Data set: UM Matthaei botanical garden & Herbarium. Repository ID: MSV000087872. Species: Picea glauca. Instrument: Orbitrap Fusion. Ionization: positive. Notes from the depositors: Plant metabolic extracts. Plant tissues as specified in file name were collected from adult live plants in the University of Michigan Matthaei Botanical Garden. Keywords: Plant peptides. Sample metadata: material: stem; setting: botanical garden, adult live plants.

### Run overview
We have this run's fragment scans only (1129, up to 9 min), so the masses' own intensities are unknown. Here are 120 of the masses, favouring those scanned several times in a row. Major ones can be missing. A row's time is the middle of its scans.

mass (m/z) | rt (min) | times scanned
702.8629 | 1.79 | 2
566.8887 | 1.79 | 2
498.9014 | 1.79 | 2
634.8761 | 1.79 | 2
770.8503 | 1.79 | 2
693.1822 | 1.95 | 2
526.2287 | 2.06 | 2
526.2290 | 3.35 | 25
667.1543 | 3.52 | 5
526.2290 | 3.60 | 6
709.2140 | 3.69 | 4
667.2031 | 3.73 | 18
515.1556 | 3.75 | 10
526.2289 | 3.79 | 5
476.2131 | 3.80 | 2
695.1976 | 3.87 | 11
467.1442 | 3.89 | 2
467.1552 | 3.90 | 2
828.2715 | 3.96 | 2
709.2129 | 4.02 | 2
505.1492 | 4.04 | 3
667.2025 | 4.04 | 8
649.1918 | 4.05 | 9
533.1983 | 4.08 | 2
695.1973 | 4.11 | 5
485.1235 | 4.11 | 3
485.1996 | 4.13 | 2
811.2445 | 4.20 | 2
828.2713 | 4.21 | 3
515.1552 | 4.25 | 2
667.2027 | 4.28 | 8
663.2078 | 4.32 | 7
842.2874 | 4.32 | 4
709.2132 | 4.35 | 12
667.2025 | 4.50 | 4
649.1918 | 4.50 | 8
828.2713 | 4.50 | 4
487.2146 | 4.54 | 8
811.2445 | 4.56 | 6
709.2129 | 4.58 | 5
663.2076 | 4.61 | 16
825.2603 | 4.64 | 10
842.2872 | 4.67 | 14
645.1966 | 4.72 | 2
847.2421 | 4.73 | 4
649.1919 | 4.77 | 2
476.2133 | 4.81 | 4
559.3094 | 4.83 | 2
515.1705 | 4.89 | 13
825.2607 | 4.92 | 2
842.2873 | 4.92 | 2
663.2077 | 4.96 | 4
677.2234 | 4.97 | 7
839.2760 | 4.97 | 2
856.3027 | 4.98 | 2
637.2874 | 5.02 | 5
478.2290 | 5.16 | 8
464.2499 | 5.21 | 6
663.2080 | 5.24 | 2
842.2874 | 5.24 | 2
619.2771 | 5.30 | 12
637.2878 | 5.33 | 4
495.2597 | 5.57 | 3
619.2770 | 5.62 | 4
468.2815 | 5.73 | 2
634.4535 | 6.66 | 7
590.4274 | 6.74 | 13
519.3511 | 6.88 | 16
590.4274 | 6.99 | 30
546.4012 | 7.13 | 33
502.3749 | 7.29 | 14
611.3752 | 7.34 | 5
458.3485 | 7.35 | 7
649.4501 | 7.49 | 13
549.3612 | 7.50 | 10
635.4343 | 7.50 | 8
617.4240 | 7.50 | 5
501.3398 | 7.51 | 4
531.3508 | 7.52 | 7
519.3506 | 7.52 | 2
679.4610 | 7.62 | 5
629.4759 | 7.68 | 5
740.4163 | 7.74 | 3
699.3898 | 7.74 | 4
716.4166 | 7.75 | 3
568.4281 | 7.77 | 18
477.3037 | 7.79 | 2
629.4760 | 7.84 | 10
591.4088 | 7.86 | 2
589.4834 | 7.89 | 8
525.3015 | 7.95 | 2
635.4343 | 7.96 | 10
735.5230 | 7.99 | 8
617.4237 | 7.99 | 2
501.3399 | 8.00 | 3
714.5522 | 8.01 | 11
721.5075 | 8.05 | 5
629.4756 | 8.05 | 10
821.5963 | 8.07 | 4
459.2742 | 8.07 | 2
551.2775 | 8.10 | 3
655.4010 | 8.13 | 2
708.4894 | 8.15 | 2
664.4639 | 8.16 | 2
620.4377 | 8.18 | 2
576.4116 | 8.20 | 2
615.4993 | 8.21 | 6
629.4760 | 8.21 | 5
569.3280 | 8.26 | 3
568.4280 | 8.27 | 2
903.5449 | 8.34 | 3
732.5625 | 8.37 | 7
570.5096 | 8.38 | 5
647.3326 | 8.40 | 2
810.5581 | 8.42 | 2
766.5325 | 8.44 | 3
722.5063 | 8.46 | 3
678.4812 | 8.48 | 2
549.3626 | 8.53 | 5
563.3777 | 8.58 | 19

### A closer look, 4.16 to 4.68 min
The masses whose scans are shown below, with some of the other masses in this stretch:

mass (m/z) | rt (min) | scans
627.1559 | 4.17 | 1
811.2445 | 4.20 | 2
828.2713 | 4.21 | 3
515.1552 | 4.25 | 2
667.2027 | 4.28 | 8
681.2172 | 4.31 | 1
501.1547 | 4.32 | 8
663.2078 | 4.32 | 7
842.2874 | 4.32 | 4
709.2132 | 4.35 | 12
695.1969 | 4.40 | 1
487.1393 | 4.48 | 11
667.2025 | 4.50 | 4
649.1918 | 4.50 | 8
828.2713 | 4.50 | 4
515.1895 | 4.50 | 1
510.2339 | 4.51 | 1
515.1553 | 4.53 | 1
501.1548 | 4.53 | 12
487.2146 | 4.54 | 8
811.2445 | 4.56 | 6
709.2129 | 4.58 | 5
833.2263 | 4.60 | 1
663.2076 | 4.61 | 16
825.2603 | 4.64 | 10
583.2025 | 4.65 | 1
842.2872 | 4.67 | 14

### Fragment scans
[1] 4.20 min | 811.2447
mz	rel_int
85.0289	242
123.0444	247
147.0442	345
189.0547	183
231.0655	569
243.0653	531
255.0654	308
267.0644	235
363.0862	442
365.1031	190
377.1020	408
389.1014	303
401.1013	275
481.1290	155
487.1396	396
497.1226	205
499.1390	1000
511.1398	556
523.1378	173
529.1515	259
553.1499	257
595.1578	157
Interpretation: Fragment formulas: 511.1398 C30H23O8+, 499.1390 C29H23O8+, 243.0653 C14H11O4+, 231.0655 C13H11O4+. Ion C40H43O18+, likely [M+H]+ of C40H42O18; structure open. Likely class: 2-arylbenzofuran flavonoids.

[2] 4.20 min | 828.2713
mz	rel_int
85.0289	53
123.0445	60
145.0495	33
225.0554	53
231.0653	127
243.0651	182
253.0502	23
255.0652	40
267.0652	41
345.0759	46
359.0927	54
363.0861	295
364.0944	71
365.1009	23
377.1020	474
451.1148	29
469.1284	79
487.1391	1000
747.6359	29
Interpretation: Comes out with scan 1, and the two masses fit one molecule, C40H42O18, as [M+H]+ there and [M+NH4]+ here. The ion is then C40H46NO18+.

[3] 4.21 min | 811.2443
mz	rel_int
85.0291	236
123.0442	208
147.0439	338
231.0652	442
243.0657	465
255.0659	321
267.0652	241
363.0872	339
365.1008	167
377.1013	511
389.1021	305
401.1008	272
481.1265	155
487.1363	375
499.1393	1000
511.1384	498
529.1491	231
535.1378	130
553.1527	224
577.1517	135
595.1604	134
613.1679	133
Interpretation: Assigned ions: 499.1393 C29H23O8+, 377.1013 C22H17O6+. Ion C40H43O18+, likely [M+H]+ of C40H42O18; structure open. Likely class: 2-arylbenzofuran flavonoids.

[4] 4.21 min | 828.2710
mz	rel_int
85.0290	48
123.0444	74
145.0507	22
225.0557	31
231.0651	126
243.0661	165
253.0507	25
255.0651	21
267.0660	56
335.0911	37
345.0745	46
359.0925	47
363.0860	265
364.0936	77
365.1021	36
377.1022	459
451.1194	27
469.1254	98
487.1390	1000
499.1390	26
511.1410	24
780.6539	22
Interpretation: Comes out with scan 1, and together they fit one molecule, C40H42O18, as [M+H]+ there and [M+NH4]+ here. The ion is then C40H46NO18+.

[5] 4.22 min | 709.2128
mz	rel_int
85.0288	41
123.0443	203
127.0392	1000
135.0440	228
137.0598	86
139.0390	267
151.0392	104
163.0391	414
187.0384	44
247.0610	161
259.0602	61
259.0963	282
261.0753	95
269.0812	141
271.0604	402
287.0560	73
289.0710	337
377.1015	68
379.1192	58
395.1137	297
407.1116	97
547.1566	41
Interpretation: Peaks explained: 271.0604 C15H11O5+, 163.0391 C9H7O3+, 127.0392 C6H7O3+. Ion C36H37O15+, likely [M+H]+ of C36H36O15; structure open.

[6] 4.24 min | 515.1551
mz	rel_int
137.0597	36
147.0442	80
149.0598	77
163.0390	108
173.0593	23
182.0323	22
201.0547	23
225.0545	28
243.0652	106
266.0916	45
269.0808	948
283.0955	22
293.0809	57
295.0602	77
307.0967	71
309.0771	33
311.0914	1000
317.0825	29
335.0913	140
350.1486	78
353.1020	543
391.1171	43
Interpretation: Neutral losses: C6H10O5 to 353.1020, C6H12O6 to 335.0913. Assigned ions: 311.0914 C18H15O5+, 269.0808 C16H13O4+. Ion C26H27O11+, likely [M+H]+ of C26H26O11; structure open.

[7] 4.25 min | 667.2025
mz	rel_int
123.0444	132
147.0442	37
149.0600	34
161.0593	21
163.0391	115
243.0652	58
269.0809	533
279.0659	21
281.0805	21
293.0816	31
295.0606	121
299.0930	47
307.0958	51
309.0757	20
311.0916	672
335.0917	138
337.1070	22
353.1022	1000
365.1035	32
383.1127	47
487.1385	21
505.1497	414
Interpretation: Neutral losses: C6H10O5 to 505.1497. Peaks explained: 353.1022 C20H17O6+, 311.0916 C18H15O5+, 269.0809 C16H13O4+. Tentative composition C34H35O14+.

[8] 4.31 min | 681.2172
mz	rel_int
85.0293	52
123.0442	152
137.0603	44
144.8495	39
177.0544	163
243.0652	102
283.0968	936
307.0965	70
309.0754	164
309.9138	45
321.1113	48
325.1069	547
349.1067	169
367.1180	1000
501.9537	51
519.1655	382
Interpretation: Neutral losses: C6H10O5 to 519.1655. Tentative composition C35H37O14+. Another ion of the same compound would help confirm this.

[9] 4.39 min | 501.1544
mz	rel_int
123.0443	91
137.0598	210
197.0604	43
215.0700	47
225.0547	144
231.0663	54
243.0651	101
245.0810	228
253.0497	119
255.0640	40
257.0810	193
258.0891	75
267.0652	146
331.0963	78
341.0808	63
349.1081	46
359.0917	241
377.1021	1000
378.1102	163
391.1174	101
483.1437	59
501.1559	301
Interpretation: Assigned product ions: 377.1021 C22H17O6+, 359.0917 C22H15O5+. Ion C29H25O8+, likely [M+H]+ of C29H24O8; structure open.

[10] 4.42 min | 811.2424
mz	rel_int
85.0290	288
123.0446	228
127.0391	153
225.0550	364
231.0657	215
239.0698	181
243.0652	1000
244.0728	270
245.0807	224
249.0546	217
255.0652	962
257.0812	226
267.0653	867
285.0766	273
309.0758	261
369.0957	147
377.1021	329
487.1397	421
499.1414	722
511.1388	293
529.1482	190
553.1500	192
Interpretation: Fragment formulas: 499.1414 C29H23O8+, 487.1397 C28H23O8+, 267.0653 C16H11O4+, 255.0652 C15H11O4+, 243.0652 C14H11O4+, 225.0550 C14H9O3+. Ion C40H43O18+, likely [M+H]+ of C40H42O18; structure open.

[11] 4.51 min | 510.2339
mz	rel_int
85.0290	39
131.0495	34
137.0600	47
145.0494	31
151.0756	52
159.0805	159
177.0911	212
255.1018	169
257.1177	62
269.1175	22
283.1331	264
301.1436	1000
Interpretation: Fragment formulas: 301.1436 C18H21O4+, 283.1331 C18H19O3+. [M+NH4]+ of C25H32O10; a weak lead is COc1cc(C2Oc3c(OC)cc(CCCO)cc3C2COC2OC(CO)C(O)C2O)ccc1O or something close to it. Likely class: 2-arylbenzofuran flavonoids.

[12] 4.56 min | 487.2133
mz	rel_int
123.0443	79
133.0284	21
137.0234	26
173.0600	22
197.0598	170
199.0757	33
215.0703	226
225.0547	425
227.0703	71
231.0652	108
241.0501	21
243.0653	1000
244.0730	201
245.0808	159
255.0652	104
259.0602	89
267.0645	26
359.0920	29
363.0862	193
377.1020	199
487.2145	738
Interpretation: Tentative composition C21H36NaO11+. A better scan would help confirm this.

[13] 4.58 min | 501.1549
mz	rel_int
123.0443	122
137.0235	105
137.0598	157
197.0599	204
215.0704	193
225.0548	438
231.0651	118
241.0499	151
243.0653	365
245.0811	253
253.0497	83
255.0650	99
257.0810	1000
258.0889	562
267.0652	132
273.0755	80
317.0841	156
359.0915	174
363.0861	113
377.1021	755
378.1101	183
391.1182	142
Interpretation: Fragments: 377.1021 C22H17O6+, 257.0810 C15H13O4+, 225.0548 C14H9O3+. Ion formula C29H25O8+; adduct and structure open. Possibly formed in the source.

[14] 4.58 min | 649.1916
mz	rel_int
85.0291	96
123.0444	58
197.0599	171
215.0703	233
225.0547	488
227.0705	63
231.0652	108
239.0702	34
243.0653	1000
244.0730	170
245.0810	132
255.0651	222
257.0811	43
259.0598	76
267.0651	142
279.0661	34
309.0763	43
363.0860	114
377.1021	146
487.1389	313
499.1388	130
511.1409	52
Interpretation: Assigned product ions: 487.1389 C28H23O8+, 243.0653 C14H11O4+, 225.0547 C14H9O3+, 215.0703 C13H11O3+. Ion C34H33O13+, likely [M+H]+ of C34H32O13; structure open.

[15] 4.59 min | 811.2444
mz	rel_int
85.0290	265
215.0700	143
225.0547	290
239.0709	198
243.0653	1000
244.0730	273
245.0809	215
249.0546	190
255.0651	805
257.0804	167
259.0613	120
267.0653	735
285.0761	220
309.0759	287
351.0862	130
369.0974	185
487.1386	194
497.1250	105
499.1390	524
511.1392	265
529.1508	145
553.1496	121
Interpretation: Ion C40H43O18+, likely [M+H]+ of C40H42O18; structure open.

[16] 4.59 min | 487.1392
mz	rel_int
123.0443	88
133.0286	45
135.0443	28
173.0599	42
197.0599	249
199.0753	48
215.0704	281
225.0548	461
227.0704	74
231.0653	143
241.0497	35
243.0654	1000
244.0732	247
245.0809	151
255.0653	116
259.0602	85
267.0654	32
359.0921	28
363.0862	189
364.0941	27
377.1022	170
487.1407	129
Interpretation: Assigned ions: 243.0654 C14H11O4+, 225.0548 C14H9O3+. Ion formula C28H23O8+; adduct and structure open. Possibly formed in the source.

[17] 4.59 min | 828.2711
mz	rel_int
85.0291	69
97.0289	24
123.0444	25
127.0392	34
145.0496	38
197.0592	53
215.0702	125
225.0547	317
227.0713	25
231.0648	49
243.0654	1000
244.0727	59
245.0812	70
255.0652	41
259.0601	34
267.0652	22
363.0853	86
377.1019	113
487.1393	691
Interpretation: Appears at about the same time as scan 10, and the two masses fit one molecule, C40H42O18, as [M+H]+ there and [M+NH4]+ here. That would make the ion C40H46NO18+.

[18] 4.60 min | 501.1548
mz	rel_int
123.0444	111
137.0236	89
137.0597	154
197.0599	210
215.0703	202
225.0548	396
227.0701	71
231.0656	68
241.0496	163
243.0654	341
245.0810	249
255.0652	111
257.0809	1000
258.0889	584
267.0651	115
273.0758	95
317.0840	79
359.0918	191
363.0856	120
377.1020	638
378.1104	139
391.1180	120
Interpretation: Ion formula C29H25O8+; adduct and structure open. Possibly formed in the source.

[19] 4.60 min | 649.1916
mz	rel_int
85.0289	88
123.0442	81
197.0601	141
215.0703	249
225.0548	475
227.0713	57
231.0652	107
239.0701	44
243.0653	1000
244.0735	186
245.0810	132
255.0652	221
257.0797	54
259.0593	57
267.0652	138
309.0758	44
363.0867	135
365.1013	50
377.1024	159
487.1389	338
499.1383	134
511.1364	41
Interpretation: Fragment formulas: 487.1389 C28H23O8+, 243.0653 C14H11O4+, 225.0548 C14H9O3+, 215.0703 C13H11O3+. Ion C34H33O13+, likely [M+H]+ of C34H32O13; structure open.

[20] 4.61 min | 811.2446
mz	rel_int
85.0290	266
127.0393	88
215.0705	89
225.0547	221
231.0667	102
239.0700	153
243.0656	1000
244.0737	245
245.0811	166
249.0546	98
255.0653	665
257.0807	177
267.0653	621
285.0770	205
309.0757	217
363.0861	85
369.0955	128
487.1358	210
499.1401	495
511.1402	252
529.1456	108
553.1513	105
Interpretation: Fragments: 267.0653 C16H11O4+, 255.0653 C15H11O4+, 243.0656 C14H11O4+. Ion C40H43O18+, likely [M+H]+ of C40H42O18; structure open.

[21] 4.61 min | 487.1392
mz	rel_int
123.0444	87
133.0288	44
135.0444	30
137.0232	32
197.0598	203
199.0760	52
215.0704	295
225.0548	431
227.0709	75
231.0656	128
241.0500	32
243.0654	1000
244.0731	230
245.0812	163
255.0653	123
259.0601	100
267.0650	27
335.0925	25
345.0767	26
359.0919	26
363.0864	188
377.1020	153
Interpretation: Assigned product ions: 243.0654 C14H11O4+, 225.0548 C14H9O3+. Ion formula C28H23O8+; adduct and structure open. Possibly formed in the source.

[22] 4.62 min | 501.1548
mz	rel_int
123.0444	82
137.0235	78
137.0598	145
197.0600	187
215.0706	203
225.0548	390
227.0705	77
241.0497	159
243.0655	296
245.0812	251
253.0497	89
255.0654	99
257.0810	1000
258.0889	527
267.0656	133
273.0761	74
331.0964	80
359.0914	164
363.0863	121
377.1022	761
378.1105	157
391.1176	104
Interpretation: Fragments: 377.1022 C22H17O6+, 257.0810 C15H13O4+, 225.0548 C14H9O3+. Ion formula C29H25O8+; adduct and structure open. Possibly formed in the source.

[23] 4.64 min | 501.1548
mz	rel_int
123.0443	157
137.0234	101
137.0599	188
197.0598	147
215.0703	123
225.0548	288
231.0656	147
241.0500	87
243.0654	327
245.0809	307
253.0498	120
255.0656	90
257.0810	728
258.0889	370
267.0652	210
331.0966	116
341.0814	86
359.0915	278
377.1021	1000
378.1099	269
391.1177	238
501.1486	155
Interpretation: Assigned product ions: 377.1021 C22H17O6+, 359.0915 C22H15O5+, 257.0810 C15H13O4+, 245.0809 C14H13O4+, 243.0654 C14H11O4+, 225.0548 C14H9O3+. Ion formula C29H25O8+; adduct and structure open. Possibly formed in the source.

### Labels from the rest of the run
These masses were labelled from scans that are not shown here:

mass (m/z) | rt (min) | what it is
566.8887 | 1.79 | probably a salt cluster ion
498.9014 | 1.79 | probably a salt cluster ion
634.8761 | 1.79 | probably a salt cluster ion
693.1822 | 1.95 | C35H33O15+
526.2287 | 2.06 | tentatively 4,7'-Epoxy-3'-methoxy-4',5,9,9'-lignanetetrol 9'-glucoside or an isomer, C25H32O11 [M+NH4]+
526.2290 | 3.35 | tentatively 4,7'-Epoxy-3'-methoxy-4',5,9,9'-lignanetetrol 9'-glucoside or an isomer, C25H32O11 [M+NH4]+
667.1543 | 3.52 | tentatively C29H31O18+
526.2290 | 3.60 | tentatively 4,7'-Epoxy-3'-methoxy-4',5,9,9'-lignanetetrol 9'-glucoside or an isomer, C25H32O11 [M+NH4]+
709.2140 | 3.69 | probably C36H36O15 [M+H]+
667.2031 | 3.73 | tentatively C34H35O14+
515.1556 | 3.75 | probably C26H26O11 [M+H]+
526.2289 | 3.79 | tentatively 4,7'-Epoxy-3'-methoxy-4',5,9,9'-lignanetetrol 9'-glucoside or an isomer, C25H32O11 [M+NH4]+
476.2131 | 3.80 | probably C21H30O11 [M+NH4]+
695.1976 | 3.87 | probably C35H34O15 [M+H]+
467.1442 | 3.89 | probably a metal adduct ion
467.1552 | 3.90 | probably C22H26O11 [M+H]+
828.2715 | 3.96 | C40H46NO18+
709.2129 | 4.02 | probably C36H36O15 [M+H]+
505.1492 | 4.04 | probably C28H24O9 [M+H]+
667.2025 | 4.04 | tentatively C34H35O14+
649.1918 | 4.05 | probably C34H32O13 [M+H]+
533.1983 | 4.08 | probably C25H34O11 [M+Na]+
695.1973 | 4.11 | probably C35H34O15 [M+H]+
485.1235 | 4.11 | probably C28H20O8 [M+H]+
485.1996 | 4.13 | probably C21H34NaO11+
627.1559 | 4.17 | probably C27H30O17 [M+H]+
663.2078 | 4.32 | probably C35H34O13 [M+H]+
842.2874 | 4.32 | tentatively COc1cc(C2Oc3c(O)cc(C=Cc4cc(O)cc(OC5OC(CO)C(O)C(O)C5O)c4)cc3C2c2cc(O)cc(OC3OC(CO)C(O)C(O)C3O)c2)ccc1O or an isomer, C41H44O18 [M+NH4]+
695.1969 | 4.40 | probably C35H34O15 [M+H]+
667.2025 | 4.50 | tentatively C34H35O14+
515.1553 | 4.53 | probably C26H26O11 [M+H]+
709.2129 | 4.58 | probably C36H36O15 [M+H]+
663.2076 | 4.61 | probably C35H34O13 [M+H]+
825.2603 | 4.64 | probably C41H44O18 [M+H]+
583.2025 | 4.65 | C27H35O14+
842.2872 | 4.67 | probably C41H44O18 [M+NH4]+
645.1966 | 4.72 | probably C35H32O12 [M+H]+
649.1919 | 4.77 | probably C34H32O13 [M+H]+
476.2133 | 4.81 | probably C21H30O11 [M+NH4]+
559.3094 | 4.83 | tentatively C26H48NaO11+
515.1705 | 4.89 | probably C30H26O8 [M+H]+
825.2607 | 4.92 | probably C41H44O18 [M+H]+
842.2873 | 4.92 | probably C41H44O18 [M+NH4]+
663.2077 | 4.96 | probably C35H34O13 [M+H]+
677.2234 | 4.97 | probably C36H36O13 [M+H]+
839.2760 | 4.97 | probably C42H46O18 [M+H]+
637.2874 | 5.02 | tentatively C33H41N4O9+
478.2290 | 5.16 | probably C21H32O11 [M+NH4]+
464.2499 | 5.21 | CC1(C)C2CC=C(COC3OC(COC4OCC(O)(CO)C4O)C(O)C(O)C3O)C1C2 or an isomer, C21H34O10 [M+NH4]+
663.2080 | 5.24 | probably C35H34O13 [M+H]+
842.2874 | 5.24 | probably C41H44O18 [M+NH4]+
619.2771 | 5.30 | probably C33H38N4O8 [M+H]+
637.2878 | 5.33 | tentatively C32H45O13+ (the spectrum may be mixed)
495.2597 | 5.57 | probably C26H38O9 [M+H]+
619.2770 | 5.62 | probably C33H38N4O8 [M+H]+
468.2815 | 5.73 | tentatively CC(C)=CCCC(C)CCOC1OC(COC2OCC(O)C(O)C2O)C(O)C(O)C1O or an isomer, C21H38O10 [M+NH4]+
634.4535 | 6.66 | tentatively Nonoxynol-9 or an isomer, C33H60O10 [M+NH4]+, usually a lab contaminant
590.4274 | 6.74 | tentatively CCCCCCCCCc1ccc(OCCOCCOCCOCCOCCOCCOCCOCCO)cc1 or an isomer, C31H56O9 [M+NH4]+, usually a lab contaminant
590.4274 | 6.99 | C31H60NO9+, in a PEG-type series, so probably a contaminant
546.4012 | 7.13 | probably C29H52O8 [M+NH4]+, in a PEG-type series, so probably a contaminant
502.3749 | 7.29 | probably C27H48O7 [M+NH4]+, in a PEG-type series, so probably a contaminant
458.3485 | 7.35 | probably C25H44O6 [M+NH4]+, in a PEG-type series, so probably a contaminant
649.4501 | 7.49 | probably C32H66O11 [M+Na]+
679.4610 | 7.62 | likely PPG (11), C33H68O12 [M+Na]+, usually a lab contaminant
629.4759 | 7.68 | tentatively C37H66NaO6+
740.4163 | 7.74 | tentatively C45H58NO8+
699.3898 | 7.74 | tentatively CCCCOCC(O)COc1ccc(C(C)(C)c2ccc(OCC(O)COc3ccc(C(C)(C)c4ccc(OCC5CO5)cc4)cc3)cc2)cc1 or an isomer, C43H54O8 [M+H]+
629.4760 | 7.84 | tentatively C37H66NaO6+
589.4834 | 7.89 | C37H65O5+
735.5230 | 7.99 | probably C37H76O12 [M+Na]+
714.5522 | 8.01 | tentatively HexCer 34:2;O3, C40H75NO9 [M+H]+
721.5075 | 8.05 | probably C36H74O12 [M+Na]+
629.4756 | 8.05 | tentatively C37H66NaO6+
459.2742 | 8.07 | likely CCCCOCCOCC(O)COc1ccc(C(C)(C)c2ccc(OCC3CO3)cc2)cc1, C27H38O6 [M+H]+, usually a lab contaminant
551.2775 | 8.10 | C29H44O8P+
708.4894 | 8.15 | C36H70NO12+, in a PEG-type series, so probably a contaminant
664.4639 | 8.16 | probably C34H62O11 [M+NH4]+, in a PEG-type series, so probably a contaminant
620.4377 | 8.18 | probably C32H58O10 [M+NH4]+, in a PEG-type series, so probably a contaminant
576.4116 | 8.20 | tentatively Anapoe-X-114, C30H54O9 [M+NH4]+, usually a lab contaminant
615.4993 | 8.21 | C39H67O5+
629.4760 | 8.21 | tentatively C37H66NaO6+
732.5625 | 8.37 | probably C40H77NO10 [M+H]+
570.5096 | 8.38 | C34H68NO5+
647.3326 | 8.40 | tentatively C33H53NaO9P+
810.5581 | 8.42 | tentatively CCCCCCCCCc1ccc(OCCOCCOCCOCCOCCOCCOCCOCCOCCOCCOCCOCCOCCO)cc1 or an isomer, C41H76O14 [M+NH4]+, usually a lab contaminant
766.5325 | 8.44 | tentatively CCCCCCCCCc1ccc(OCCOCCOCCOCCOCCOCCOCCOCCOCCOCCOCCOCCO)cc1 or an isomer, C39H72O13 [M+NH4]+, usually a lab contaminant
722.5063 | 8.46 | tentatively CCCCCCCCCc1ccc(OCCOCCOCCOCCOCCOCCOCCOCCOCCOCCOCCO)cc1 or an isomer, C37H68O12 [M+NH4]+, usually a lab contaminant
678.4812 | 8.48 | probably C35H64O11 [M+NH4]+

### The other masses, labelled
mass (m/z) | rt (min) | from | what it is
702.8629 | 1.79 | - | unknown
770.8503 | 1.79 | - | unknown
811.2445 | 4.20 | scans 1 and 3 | probably C40H42O18 [M+H]+
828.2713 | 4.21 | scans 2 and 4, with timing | probably [M+NH4]+ of the molecule that gives 811.2445 (C40H42O18)
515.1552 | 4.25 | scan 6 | probably C26H26O11 [M+H]+
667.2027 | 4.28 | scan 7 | tentatively C34H35O14+
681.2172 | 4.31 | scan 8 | tentatively C35H37O14+
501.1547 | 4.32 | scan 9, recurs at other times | probably C29H24O8 [M+H]+ (perhaps background, or a peak's tail)
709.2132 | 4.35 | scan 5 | probably C36H36O15 [M+H]+
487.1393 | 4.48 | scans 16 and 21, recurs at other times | C28H23O8+ (perhaps background, or a peak's tail)
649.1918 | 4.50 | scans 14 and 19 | probably C34H32O13 [M+H]+
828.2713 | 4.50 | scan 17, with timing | probably [M+NH4]+ of the molecule that gives 811.2445 (C40H42O18)
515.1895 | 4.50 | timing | probably [M+Na]+ of the molecule that gives 510.2339 (C25H32O10)
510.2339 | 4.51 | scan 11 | tentatively COc1cc(C2Oc3c(OC)cc(CCCO)cc3C2COC2OC(CO)C(O)C2O)ccc1O or an isomer, C25H32O10 [M+NH4]+
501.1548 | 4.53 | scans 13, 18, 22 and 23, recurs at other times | C29H25O8+ (perhaps background, or a peak's tail)
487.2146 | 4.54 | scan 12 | tentatively C21H36NaO11+
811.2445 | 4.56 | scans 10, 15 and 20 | probably C40H42O18 [M+H]+
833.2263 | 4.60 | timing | probably [M+Na]+ of the molecule that gives 811.2445 (C40H42O18)
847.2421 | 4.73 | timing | probably [M+Na]+ of the molecule that gives 842.2872 (C41H44O18)
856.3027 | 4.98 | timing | probably [M+NH4]+ of the molecule that gives 839.2760 (C42H46O18)
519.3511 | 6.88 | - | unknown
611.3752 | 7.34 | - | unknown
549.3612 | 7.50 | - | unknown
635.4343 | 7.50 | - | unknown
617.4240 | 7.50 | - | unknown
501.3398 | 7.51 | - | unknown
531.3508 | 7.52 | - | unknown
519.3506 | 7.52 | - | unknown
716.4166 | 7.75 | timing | probably [M+NH4]+ of the molecule that gives 699.3898 (C43H54O8)
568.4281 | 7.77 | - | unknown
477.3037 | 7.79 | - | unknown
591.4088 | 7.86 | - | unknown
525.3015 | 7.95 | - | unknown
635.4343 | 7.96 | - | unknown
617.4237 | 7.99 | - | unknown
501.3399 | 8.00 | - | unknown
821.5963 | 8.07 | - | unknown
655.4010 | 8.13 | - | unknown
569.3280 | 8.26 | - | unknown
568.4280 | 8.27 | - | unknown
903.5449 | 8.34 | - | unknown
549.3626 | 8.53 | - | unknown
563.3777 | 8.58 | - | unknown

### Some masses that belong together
- At 4.20 min, 2 masses probably come from one molecule, C40H42O18: 811.2445 [M+H]+ and 828.2713 [M+NH4]+.
- At 4.51 min, 2 masses probably come from one molecule, tentatively COc1cc(C2Oc3c(OC)cc(CCCO)cc3C2COC2OC(CO)C(O)C2O)ccc1O or an isomer (C25H32O10): 510.2339 [M+NH4]+ and 515.1895 [M+Na]+.
- At 4.56 min, 3 masses probably come from one molecule, C40H42O18: 811.2445 [M+H]+, 833.2263 [M+Na]+ and 828.2713 [M+NH4]+.
- At 4.67 min, 2 masses probably come from one molecule, C41H44O18: 842.2872 [M+NH4]+ and 847.2421 [M+Na]+.
- At 4.97 min, 2 masses probably come from one molecule, C42H46O18: 839.2760 [M+H]+ and 856.3027 [M+NH4]+.
- At 7.74 min, 2 masses probably come from one molecule, tentatively CCCCOCC(O)COc1ccc(C(C)(C)c2ccc(OCC(O)COc3ccc(C(C)(C)c4ccc(OCC5CO5)cc4)cc3)cc2)cc1 or an isomer (C43H54O8): 699.3898 [M+H]+ and 716.4166 [M+NH4]+.